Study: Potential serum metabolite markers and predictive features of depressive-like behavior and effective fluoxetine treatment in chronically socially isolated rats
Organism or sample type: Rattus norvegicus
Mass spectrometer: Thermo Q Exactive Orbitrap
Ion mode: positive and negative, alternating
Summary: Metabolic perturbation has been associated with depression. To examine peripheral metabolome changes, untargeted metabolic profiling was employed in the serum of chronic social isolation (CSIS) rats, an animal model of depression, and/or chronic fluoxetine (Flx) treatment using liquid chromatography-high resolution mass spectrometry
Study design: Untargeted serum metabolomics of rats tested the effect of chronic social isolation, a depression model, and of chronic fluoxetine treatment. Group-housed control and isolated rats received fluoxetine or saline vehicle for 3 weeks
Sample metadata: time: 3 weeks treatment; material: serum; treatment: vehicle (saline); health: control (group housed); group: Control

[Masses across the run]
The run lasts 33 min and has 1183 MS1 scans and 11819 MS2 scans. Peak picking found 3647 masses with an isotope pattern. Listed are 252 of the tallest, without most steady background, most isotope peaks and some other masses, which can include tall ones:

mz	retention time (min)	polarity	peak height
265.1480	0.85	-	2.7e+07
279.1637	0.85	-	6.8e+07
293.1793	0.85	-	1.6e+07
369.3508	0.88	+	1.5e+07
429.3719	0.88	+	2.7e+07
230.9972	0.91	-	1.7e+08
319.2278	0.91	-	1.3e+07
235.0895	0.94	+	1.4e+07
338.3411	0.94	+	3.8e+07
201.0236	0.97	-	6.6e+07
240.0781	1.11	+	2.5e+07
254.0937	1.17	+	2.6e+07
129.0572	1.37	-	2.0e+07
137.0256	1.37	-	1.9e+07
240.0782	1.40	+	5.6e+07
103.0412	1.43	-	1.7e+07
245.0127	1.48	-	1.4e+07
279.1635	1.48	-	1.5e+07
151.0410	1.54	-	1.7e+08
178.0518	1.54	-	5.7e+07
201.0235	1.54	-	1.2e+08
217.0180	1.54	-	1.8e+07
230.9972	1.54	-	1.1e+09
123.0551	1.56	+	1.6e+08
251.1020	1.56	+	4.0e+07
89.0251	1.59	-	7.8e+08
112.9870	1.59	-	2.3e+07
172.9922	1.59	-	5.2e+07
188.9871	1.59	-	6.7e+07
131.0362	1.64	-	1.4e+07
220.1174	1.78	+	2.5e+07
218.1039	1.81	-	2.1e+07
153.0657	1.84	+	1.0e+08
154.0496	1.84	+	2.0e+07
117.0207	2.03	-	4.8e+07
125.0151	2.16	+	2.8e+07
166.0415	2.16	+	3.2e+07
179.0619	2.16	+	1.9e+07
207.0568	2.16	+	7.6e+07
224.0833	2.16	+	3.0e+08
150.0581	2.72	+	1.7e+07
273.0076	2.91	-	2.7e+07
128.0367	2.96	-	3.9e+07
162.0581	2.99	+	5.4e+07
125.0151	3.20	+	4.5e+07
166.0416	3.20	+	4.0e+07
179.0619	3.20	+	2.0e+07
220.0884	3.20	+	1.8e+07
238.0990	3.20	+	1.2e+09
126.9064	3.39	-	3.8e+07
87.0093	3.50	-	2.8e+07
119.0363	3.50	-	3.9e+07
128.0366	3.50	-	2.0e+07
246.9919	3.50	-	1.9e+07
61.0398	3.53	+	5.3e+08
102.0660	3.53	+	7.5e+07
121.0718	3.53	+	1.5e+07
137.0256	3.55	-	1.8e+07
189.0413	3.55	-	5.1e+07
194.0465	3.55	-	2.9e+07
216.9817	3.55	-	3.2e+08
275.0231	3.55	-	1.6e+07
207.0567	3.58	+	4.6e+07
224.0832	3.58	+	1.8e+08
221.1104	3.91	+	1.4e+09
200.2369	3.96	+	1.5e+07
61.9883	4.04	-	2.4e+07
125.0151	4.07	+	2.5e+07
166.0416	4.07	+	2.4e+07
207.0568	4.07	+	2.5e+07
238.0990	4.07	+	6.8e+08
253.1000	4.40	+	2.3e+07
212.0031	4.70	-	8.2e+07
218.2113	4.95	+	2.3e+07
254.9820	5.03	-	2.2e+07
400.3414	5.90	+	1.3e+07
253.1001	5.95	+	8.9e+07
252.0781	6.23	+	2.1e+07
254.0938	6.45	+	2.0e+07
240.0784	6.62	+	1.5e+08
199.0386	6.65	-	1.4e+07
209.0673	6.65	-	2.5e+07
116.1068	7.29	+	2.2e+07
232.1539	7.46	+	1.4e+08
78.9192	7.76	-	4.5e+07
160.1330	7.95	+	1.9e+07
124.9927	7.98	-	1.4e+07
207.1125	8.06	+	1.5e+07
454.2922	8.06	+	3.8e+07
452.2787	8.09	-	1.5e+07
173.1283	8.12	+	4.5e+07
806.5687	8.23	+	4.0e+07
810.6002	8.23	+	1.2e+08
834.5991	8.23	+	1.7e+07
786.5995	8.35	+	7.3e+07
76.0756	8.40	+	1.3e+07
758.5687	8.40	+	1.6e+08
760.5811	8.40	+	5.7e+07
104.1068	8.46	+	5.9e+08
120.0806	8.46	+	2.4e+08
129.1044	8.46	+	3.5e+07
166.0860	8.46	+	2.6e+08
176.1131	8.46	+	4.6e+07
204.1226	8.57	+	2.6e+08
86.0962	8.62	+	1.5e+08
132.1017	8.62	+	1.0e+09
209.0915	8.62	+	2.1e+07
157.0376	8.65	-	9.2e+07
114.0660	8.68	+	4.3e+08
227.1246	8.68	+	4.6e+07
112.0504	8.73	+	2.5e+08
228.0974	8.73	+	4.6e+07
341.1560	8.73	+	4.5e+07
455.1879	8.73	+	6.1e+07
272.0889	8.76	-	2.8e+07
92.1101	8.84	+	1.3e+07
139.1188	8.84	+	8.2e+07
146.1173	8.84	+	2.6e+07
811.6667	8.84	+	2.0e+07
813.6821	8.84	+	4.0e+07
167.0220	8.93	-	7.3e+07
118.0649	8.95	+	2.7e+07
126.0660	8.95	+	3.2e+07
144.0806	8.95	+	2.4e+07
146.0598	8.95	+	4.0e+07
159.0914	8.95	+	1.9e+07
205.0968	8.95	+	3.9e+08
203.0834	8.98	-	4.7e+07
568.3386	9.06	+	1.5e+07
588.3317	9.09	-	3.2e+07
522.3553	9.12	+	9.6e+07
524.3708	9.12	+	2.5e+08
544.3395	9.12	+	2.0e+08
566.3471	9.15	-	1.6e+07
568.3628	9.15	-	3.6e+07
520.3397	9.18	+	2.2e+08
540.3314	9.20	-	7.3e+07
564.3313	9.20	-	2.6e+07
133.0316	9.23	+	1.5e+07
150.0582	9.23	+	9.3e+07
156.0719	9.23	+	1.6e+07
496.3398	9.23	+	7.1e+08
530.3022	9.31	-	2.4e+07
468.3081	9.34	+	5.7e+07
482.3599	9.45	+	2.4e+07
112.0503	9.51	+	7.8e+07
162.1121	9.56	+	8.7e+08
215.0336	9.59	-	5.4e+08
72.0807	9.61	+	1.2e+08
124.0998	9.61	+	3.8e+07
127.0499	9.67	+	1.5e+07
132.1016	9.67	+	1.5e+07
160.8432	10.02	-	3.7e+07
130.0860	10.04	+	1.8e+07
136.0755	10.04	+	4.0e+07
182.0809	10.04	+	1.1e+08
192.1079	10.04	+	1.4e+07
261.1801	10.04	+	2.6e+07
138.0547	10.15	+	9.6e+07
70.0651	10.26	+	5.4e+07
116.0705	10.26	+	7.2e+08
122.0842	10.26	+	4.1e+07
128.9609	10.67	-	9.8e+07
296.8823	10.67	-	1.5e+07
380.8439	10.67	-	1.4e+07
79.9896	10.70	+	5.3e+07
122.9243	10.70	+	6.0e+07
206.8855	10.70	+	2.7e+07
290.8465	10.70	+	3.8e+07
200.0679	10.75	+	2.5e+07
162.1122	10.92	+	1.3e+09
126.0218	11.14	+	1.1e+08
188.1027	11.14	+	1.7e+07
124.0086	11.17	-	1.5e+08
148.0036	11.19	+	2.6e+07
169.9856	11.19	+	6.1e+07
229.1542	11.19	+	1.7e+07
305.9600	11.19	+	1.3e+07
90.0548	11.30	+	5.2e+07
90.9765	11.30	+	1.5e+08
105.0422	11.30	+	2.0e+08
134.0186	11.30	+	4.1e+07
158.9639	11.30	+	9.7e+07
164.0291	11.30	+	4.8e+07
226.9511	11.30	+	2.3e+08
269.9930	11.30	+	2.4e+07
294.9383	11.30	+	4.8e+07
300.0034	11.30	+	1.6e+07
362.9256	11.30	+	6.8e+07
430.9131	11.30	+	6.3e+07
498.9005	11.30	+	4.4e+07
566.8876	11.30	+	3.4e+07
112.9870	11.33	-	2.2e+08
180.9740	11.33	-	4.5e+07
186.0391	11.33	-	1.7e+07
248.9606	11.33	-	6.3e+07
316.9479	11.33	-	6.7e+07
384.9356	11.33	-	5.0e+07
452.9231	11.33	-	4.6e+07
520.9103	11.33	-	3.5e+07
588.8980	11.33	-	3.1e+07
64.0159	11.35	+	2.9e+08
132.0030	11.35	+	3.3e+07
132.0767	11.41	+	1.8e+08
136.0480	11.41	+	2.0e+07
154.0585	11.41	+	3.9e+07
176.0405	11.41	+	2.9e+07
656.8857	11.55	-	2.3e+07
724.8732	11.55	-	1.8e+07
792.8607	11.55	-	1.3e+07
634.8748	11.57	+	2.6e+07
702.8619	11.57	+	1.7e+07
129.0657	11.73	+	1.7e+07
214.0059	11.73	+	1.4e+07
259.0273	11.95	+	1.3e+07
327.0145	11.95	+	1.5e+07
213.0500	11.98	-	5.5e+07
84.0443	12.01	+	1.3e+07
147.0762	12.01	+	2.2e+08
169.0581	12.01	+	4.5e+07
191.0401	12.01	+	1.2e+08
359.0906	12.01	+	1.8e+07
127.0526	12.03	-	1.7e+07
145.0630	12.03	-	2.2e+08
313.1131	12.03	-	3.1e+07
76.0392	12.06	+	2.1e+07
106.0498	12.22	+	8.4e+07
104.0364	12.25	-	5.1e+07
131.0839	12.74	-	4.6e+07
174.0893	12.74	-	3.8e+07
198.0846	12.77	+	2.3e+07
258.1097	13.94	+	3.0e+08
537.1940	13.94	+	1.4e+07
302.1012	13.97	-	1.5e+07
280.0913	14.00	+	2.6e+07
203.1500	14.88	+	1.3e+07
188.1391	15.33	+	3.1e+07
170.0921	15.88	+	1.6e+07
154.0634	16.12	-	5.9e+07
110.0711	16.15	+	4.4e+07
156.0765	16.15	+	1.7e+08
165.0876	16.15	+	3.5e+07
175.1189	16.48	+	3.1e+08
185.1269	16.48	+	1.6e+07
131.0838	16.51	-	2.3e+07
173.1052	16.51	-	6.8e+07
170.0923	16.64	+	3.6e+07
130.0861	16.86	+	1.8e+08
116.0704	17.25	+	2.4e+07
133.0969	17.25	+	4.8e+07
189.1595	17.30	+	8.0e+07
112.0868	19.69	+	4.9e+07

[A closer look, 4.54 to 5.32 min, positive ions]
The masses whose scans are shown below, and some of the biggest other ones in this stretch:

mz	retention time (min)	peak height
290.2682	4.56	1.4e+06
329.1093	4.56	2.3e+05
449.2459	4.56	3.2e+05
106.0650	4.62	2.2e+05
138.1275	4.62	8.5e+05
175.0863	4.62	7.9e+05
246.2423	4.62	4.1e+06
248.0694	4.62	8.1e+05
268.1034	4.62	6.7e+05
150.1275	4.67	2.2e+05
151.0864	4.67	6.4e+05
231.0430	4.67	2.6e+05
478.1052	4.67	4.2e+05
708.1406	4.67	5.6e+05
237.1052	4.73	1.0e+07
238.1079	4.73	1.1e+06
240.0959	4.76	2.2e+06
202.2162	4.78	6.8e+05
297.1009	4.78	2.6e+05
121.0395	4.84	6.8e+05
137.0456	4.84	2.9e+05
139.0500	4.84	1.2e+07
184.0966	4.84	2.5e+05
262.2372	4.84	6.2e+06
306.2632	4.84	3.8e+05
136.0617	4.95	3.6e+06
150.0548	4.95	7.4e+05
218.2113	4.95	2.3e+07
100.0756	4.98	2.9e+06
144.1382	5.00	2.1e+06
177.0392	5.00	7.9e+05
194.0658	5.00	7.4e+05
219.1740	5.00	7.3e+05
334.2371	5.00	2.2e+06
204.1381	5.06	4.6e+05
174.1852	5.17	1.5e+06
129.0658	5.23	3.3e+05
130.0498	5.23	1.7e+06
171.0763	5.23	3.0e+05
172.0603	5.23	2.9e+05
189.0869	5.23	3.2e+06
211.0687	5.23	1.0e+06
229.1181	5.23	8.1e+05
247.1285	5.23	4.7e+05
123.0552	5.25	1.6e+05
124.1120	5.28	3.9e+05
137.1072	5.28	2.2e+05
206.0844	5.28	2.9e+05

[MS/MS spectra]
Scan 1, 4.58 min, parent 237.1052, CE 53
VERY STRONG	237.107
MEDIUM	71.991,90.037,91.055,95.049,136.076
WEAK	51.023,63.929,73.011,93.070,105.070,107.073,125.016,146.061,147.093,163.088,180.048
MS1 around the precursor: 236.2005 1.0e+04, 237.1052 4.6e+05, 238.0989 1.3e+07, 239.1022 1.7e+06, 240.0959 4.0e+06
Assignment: Ion C12H17N2OS+, likely [M+H]+ of C12H16N2OS; structure open. Confidence 0.98.
Assigned peaks:
- 51.023 C4H3+ (loss of C8H14N2OS)
- 71.991 C2H2NS+ (loss of C10H15NO)
- 73.011 C3H5S+ (loss of C9H12N2O)
- 90.037 C3H8NS+ (loss of C9H9NO)
- 91.055 C7H7+ (loss of C5H10N2OS)
- 93.070 C7H9+ (loss of C5H8N2OS)
- 95.049 C6H7O+ (loss of C6H10N2S)
- 105.070 C8H9+ (loss of C4H8N2OS)
- 107.073 C7H9N+•
- 136.076 C8H10NO+ (loss of C4H7NS)
- 146.061 C9H8NO+ (loss of C3H9NS)
- 147.093 C9H11N2+ (loss of C3H6OS)
- 163.088 C9H11N2O+ (loss of C3H6S)
- 180.048 C9H10NOS+ (loss of C3H7N)
- 237.107 C12H17N2OS+ precursor
Structure candidates for C12H16N2OS [M+H]+, most likely first:
- 43% 4-(5,6-dihydro-4H-1,3-thiazin-2-ylamino)-3,5-dimethylphenol, Cc1cc(O)cc(C)c1NC1=NCCCS1
- 31% 3-(5,6-dihydro-4H-1,3-thiazin-2-ylamino)-2,4-dimethylphenol, Cc1ccc(O)c(C)c1NC1=NCCCS1
- 26% not listed

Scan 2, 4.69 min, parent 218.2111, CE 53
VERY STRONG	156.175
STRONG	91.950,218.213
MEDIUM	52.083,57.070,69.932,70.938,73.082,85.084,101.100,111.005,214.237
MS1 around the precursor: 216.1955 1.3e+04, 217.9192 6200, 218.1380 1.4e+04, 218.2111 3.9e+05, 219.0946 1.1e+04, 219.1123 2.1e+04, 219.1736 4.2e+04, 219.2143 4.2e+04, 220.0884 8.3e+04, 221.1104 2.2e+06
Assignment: Best ion formula, uncertain: C12H28NO2+.

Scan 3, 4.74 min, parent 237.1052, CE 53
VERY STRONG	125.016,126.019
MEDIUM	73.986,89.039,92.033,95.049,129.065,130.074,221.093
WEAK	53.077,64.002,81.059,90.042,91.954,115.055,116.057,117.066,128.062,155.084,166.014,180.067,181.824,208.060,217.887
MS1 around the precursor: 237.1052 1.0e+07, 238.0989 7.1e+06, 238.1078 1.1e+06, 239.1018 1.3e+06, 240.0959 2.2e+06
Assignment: Composition C12H17N2OS+; not identified further. A better scan would help confirm this. Much of the strong signal is not assigned to this ion.

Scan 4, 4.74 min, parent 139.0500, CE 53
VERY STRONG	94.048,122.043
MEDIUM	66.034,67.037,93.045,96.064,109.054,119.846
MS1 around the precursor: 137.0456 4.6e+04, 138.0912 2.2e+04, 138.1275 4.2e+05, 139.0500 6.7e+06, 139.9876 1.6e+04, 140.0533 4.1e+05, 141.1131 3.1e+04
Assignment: Ion C6H7N2O2+, likely [M+H]+ of C6H6N2O2; structure open. Much of the strong signal is not assigned to this ion.

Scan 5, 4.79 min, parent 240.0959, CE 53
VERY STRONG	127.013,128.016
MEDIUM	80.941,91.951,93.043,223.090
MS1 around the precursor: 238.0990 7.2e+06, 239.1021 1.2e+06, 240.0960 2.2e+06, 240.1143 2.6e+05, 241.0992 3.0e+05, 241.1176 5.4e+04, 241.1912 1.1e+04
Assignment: Composition C13H17ClNO+; not identified further. What was isolated is the M+2 isotope of that ion.

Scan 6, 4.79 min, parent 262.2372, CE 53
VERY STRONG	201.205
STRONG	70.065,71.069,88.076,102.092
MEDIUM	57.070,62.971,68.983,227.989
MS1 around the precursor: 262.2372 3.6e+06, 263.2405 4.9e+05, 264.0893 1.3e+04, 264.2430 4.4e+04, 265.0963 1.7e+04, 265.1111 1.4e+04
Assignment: Best ion formula, uncertain: C14H32NO3+.

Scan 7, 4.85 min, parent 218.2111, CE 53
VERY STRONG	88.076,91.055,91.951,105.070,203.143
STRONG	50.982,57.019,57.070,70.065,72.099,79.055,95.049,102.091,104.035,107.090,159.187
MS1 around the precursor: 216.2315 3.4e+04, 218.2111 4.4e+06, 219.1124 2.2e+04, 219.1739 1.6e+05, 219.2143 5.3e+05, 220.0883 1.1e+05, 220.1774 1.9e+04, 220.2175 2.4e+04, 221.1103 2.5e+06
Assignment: Best ion formula, uncertain: C12H28NO2+.

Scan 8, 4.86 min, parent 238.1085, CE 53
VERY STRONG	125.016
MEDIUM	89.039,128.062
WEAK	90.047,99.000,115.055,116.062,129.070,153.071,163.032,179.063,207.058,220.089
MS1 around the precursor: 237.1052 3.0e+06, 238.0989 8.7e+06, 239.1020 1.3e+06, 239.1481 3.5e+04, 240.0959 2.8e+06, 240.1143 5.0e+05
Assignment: Composition C12H17N2OS+; not identified further. What was isolated is the M+1 isotope of that ion. The spectrum may be mixed.

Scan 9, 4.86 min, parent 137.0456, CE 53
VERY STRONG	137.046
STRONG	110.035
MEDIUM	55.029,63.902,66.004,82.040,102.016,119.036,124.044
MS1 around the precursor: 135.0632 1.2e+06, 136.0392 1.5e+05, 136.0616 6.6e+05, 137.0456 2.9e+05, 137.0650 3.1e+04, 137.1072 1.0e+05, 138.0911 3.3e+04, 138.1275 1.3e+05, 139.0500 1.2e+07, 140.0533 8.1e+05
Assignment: Ion C5H5N4O+, likely [M+H]+ of C5H4N4O; structure open. Confidence 0.96.
Assigned peaks:
- 55.029 C2H3N2+ (loss of C3H2N2O)
- 82.040 C3H4N3+ (loss of C2HNO)
- 110.035 C4H4N3O+ (loss of HCN)
- 119.036 C5H3N4+ (loss of H2O)
- 137.046 C5H5N4O+ precursor
Structure candidates for C5H4N4O [M+H]+, most likely first:
- 31% Allopurinol, Oc1ncnc2n[nH]cc12
- 8% 8H-purin-2-ol, Oc1ncc2c(n1)=NCN=2
- 8% Hypoxanthine, Oc1ncnc2nc[nH]c12
- 53% not listed

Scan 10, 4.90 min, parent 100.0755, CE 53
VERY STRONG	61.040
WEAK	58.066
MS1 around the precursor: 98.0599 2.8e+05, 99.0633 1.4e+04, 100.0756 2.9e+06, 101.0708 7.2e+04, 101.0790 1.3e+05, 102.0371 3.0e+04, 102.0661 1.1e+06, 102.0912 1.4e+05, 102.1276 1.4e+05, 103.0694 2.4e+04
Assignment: Best ion formula, uncertain: C5H10NO+. A better scan would help confirm this. Much of the strong signal is not assigned to this ion.

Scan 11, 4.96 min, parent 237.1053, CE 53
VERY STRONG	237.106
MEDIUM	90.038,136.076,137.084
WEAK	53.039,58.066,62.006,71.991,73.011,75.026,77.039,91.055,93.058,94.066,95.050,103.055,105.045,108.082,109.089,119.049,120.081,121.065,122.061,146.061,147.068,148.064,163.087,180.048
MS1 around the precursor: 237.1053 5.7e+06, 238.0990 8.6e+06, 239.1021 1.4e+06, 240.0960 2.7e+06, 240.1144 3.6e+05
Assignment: [M+H]+ of C12H16N2OS; a weak lead is 4-(5,6-dihydro-4H-1,3-thiazin-2-ylamino)-3,5-dimethylphenol, Cc1cc(O)cc(C)c1NC1=NCCCS1 or something close to it. Confidence 0.52.
Assigned peaks:
- 53.039 C4H5+ (loss of C8H12N2OS)
- 58.066 C3H8N+ (loss of C9H9NOS)
- 62.006 CH4NS+ (loss of C11H13NO)
- 71.991 C2H2NS+ (loss of C10H15NO)
- 73.011 C3H5S+ (loss of C9H12N2O)
- 75.026 C3H7S+ (loss of C9H10N2O)
- 77.039 C6H5+ (loss of C6H12N2OS)
- 90.038 C3H8NS+ (loss of C9H9NO)
- 91.055 C7H7+ (loss of C5H10N2OS)
- 94.066 C6H8N+ (loss of C6H9NOS)
- 95.050 C6H7O+ (loss of C6H10N2S)
- 103.055 C8H7+ (loss of C4H10N2OS)
- 105.045 C6H5N2+ (loss of C6H12OS)
- 108.082 C7H10N+ (loss of C5H7NOS)
- 119.049 C8H7O+ (loss of C4H10N2S)
- 120.081 C8H10N+ (loss of C4H7NOS)
- 121.065 C8H9O+ (loss of C4H8N2S)
- 122.061 C7H8NO+ (loss of C5H9NS)
- 136.076 C8H10NO+ (loss of C4H7NS)
- 137.084 C8H11NO+•
- 146.061 C9H8NO+ (loss of C3H9NS)
- 147.068 C9H9NO+•
- 163.087 C9H11N2O+ (loss of C3H6S)
- 180.048 C9H10NOS+ (loss of C3H7N)
- 237.106 C12H17N2OS+ precursor
Structure candidates for C12H16N2OS [M+H]+, most likely first:
- 41% 4-(5,6-dihydro-4H-1,3-thiazin-2-ylamino)-3,5-dimethylphenol, Cc1cc(O)cc(C)c1NC1=NCCCS1
- 14% 3-(5,6-dihydro-4H-1,3-thiazin-2-ylamino)-2,4-dimethylphenol, Cc1ccc(O)c(C)c1NC1=NCCCS1
- 45% not listed

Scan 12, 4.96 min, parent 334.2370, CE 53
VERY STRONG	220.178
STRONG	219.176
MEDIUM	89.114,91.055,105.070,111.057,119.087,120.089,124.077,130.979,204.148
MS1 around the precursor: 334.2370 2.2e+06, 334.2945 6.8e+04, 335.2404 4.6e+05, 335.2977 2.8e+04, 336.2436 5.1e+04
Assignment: Best ion formula, uncertain: C20H32NO3+. A better scan would help confirm this. Much of the strong signal is not assigned to this ion.

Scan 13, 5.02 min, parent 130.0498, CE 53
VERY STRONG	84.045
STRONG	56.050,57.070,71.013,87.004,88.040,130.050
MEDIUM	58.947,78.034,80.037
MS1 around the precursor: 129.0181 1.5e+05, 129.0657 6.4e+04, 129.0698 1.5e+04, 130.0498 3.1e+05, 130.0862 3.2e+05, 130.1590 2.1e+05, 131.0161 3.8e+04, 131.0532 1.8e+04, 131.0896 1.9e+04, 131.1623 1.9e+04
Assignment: Composition C5H8NO3+; not identified further. May be an in-source fragment. Confidence 0.99.
Assigned peaks:
- 56.050 C3H6N+ (loss of C2H2O3)
- 71.013 C3H3O2+ (loss of C2H5NO)
- 84.045 C4H6NO+ (loss of CH2O2)
- 88.040 C3H6NO2+ (loss of C2H2O)
- 130.050 C5H8NO3+ precursor

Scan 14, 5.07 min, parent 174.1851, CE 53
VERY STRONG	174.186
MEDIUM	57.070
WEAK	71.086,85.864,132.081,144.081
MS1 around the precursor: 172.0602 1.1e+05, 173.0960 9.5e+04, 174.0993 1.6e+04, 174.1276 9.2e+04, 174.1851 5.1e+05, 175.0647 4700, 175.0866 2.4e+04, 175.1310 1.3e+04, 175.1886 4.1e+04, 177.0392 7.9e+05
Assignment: Composition C10H24NO+; not identified further. Confidence 1.00.
Assigned peaks:
- 57.070 C4H9+ (loss of C6H15NO)
- 71.086 C5H11+ (loss of C5H13NO)
- 174.186 C10H24NO+ precursor

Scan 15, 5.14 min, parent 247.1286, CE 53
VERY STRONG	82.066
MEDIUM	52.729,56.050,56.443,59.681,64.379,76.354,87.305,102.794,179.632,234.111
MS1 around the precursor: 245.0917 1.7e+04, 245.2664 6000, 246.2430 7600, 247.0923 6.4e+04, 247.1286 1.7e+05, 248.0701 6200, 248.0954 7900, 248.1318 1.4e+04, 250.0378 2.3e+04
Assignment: Best ion formula, uncertain: C10H19N2O5+. Much of the strong signal is not assigned to this ion.

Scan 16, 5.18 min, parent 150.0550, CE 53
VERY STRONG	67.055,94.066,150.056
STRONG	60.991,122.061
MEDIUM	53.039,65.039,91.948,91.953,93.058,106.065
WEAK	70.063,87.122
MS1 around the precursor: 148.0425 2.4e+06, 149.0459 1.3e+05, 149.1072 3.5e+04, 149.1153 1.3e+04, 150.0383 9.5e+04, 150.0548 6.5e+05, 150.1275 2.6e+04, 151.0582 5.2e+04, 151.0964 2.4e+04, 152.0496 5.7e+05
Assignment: Composition C8H8NO2+; not identified further. Confidence 1.00. Likely class: Pyridines and derivatives.
Assigned peaks:
- 53.039 C4H5+ (loss of C4H3NO2)
- 65.039 C5H5+ (loss of C3H3NO2)
- 67.055 C5H7+ (loss of C3HNO2)
- 93.058 C6H7N+•
- 94.066 C6H8N+ (loss of C2O2)
- 106.065 C7H8N+ (loss of CO2)
- 122.061 C7H8NO+ (loss of CO)
- 150.056 C8H8NO2+ precursor

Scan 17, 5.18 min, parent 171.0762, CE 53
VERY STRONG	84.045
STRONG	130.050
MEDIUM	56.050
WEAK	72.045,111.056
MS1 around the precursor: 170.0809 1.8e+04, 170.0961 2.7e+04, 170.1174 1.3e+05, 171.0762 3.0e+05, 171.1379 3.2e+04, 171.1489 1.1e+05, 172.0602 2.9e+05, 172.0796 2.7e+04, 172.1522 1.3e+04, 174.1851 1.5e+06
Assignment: Composition C7H11N2O3+; not identified further. Confidence 1.00.
Assigned peaks:
- 56.050 C3H6N+ (loss of C4H5NO3)
- 84.045 C4H6NO+ (loss of C3H5NO2)
- 111.056 C5H7N2O+ (loss of C2H4O2)
- 130.050 C5H8NO3+ (loss of C2H3N)

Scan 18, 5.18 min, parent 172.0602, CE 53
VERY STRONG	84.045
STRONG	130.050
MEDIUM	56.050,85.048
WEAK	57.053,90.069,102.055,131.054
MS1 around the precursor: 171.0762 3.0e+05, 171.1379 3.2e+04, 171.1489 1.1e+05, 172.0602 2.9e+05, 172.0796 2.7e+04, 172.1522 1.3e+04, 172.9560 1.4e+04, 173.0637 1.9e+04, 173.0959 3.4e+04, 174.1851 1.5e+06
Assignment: Composition C7H10NO4+; not identified further. Confidence 0.99.
Assigned peaks:
- 56.050 C3H6N+ (loss of C4H4O4)
- 84.045 C4H6NO+ (loss of C3H4O3)
- 102.055 C4H8NO2+ (loss of C3H2O2)
- 130.050 C5H8NO3+ (loss of C2H2O)
Structure candidates, most likely first:
- 12% 1-acetyl-5-oxopyrrolidine-2-carboxylic acid, CC(=O)N1C(=O)CCC1C(=O)O as [M+H]+
- 3% N-acetyl-dl-glutamic acid, CC(=O)NC(CCC(=O)O)C(=O)O as [M+H-H2O]+
- 85% not listed

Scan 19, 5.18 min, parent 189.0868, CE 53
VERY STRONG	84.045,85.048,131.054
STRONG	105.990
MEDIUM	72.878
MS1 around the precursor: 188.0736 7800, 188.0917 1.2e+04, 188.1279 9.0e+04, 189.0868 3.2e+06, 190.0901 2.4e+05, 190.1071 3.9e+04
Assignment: Composition C7H13N2O4+; not identified further.

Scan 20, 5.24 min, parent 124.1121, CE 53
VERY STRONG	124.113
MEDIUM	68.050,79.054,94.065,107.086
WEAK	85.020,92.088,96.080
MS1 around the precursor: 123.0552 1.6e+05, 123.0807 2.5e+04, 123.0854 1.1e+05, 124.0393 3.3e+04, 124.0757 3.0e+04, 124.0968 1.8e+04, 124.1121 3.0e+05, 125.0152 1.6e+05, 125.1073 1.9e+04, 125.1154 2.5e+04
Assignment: Composition C8H14N+; not identified further. Confidence 0.94.
Assigned peaks:
- 68.050 C4H6N+ (loss of C4H8)
- 79.054 C6H7+ (loss of C2H7N)
- 94.065 C6H8N+ (loss of C2H6)
- 107.086 C8H11+ (loss of NH3)
- 124.113 C8H14N+ precursor

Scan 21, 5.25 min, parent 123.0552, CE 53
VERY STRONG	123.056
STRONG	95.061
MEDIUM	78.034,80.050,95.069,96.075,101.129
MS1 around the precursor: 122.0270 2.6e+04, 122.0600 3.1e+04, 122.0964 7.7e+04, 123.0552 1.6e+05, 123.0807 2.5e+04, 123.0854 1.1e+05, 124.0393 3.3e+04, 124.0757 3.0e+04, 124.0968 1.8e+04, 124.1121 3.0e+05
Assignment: Ion C6H7N2O+, likely [M+H]+ of C6H6N2O; structure open. Confidence 0.95.
Assigned peaks:
- 78.034 C5H4N+ (loss of CH3NO)
- 80.050 C5H6N+ (loss of HNCO)
- 95.061 C5H7N2+ (loss of CO)
- 123.056 C6H7N2O+ precursor
Structure candidates for C6H6N2O [M+H]+, most likely first:
- 5% Nicotinamide, NC(=O)c1cccnc1
- 5% 2-amino-4-iminocyclohexa-2,5-dien-1-one, N=C1C=CC(=O)C(N)=C1
- 5% Isonicotinamide, NC(=O)c1ccncc1
- 3% 4,5-dihydro-1H-pyrrolo[3,4-b]pyrrol-6-one, O=C1NCc2cc[nH]c21
- 82% not listed

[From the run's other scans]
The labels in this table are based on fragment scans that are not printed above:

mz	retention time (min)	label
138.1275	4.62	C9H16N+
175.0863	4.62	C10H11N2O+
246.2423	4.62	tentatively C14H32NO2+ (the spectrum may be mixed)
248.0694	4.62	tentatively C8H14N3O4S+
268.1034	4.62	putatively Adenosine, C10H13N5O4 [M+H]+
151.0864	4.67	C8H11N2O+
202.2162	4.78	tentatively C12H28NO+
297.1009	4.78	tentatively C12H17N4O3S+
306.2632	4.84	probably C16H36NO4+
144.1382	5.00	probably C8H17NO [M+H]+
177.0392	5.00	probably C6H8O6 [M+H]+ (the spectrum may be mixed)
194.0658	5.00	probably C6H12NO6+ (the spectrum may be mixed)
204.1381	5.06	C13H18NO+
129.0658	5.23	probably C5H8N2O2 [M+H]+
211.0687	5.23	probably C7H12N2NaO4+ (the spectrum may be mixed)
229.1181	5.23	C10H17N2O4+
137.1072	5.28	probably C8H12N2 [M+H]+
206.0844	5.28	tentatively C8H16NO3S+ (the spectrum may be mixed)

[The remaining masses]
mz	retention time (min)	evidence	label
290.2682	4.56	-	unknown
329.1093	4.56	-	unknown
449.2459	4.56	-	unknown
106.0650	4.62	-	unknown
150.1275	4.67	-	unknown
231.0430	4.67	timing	probably [M+H]+ of the molecule that gives 248.0694 (tentatively C8H10N2O4S)
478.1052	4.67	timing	probably [2M+NH4]+ of the molecule that gives 248.0694 (tentatively C8H10N2O4S)
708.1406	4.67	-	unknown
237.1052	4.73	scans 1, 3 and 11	tentatively 4-(5,6-dihydro-4H-1,3-thiazin-2-ylamino)-3,5-dimethylphenol or an isomer, C12H16N2OS [M+H]+
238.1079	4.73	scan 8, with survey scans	probably an isotope peak of 237.1052
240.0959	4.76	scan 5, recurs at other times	perhaps an isotope peak of C13H17ClNO+ (perhaps background, or a peak's tail)
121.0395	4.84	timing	probably [M+H-H2O]+ of the molecule that gives 139.0500 (C6H6N2O2)
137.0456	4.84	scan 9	probably C5H4N4O [M+H]+
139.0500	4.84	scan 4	probably C6H6N2O2 [M+H]+ (the spectrum may be mixed)
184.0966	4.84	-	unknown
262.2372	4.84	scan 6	tentatively C14H32NO3+
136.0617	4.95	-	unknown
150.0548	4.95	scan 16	C8H8NO2+
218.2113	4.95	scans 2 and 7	tentatively C12H28NO2+
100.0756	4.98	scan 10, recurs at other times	tentatively C5H10NO+ (the spectrum may be mixed) (perhaps background, or a peak's tail)
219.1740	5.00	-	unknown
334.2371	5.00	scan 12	tentatively C20H32NO3+ (the spectrum may be mixed)
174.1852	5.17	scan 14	C10H24NO+
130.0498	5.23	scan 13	C5H8NO3+
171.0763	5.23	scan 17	C7H11N2O3+
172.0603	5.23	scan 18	C7H10NO4+
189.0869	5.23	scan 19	probably C7H13N2O4+
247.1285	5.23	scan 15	tentatively C10H19N2O5+ (the spectrum may be mixed)
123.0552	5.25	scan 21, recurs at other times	probably C6H6N2O [M+H]+ (perhaps background, or a peak's tail)
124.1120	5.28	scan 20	C8H14N+

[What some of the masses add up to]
- At 4.62 min, 3 masses probably come from one molecule, C8H10N2O4S: 248.0694 [M+NH4]+, 231.0430 [M+H]+ and 478.1052 [2M+NH4]+.
- At 4.84 min, 2 masses probably come from one molecule, C6H6N2O2: 139.0500 [M+H]+ and 121.0395 [M+H-H2O]+.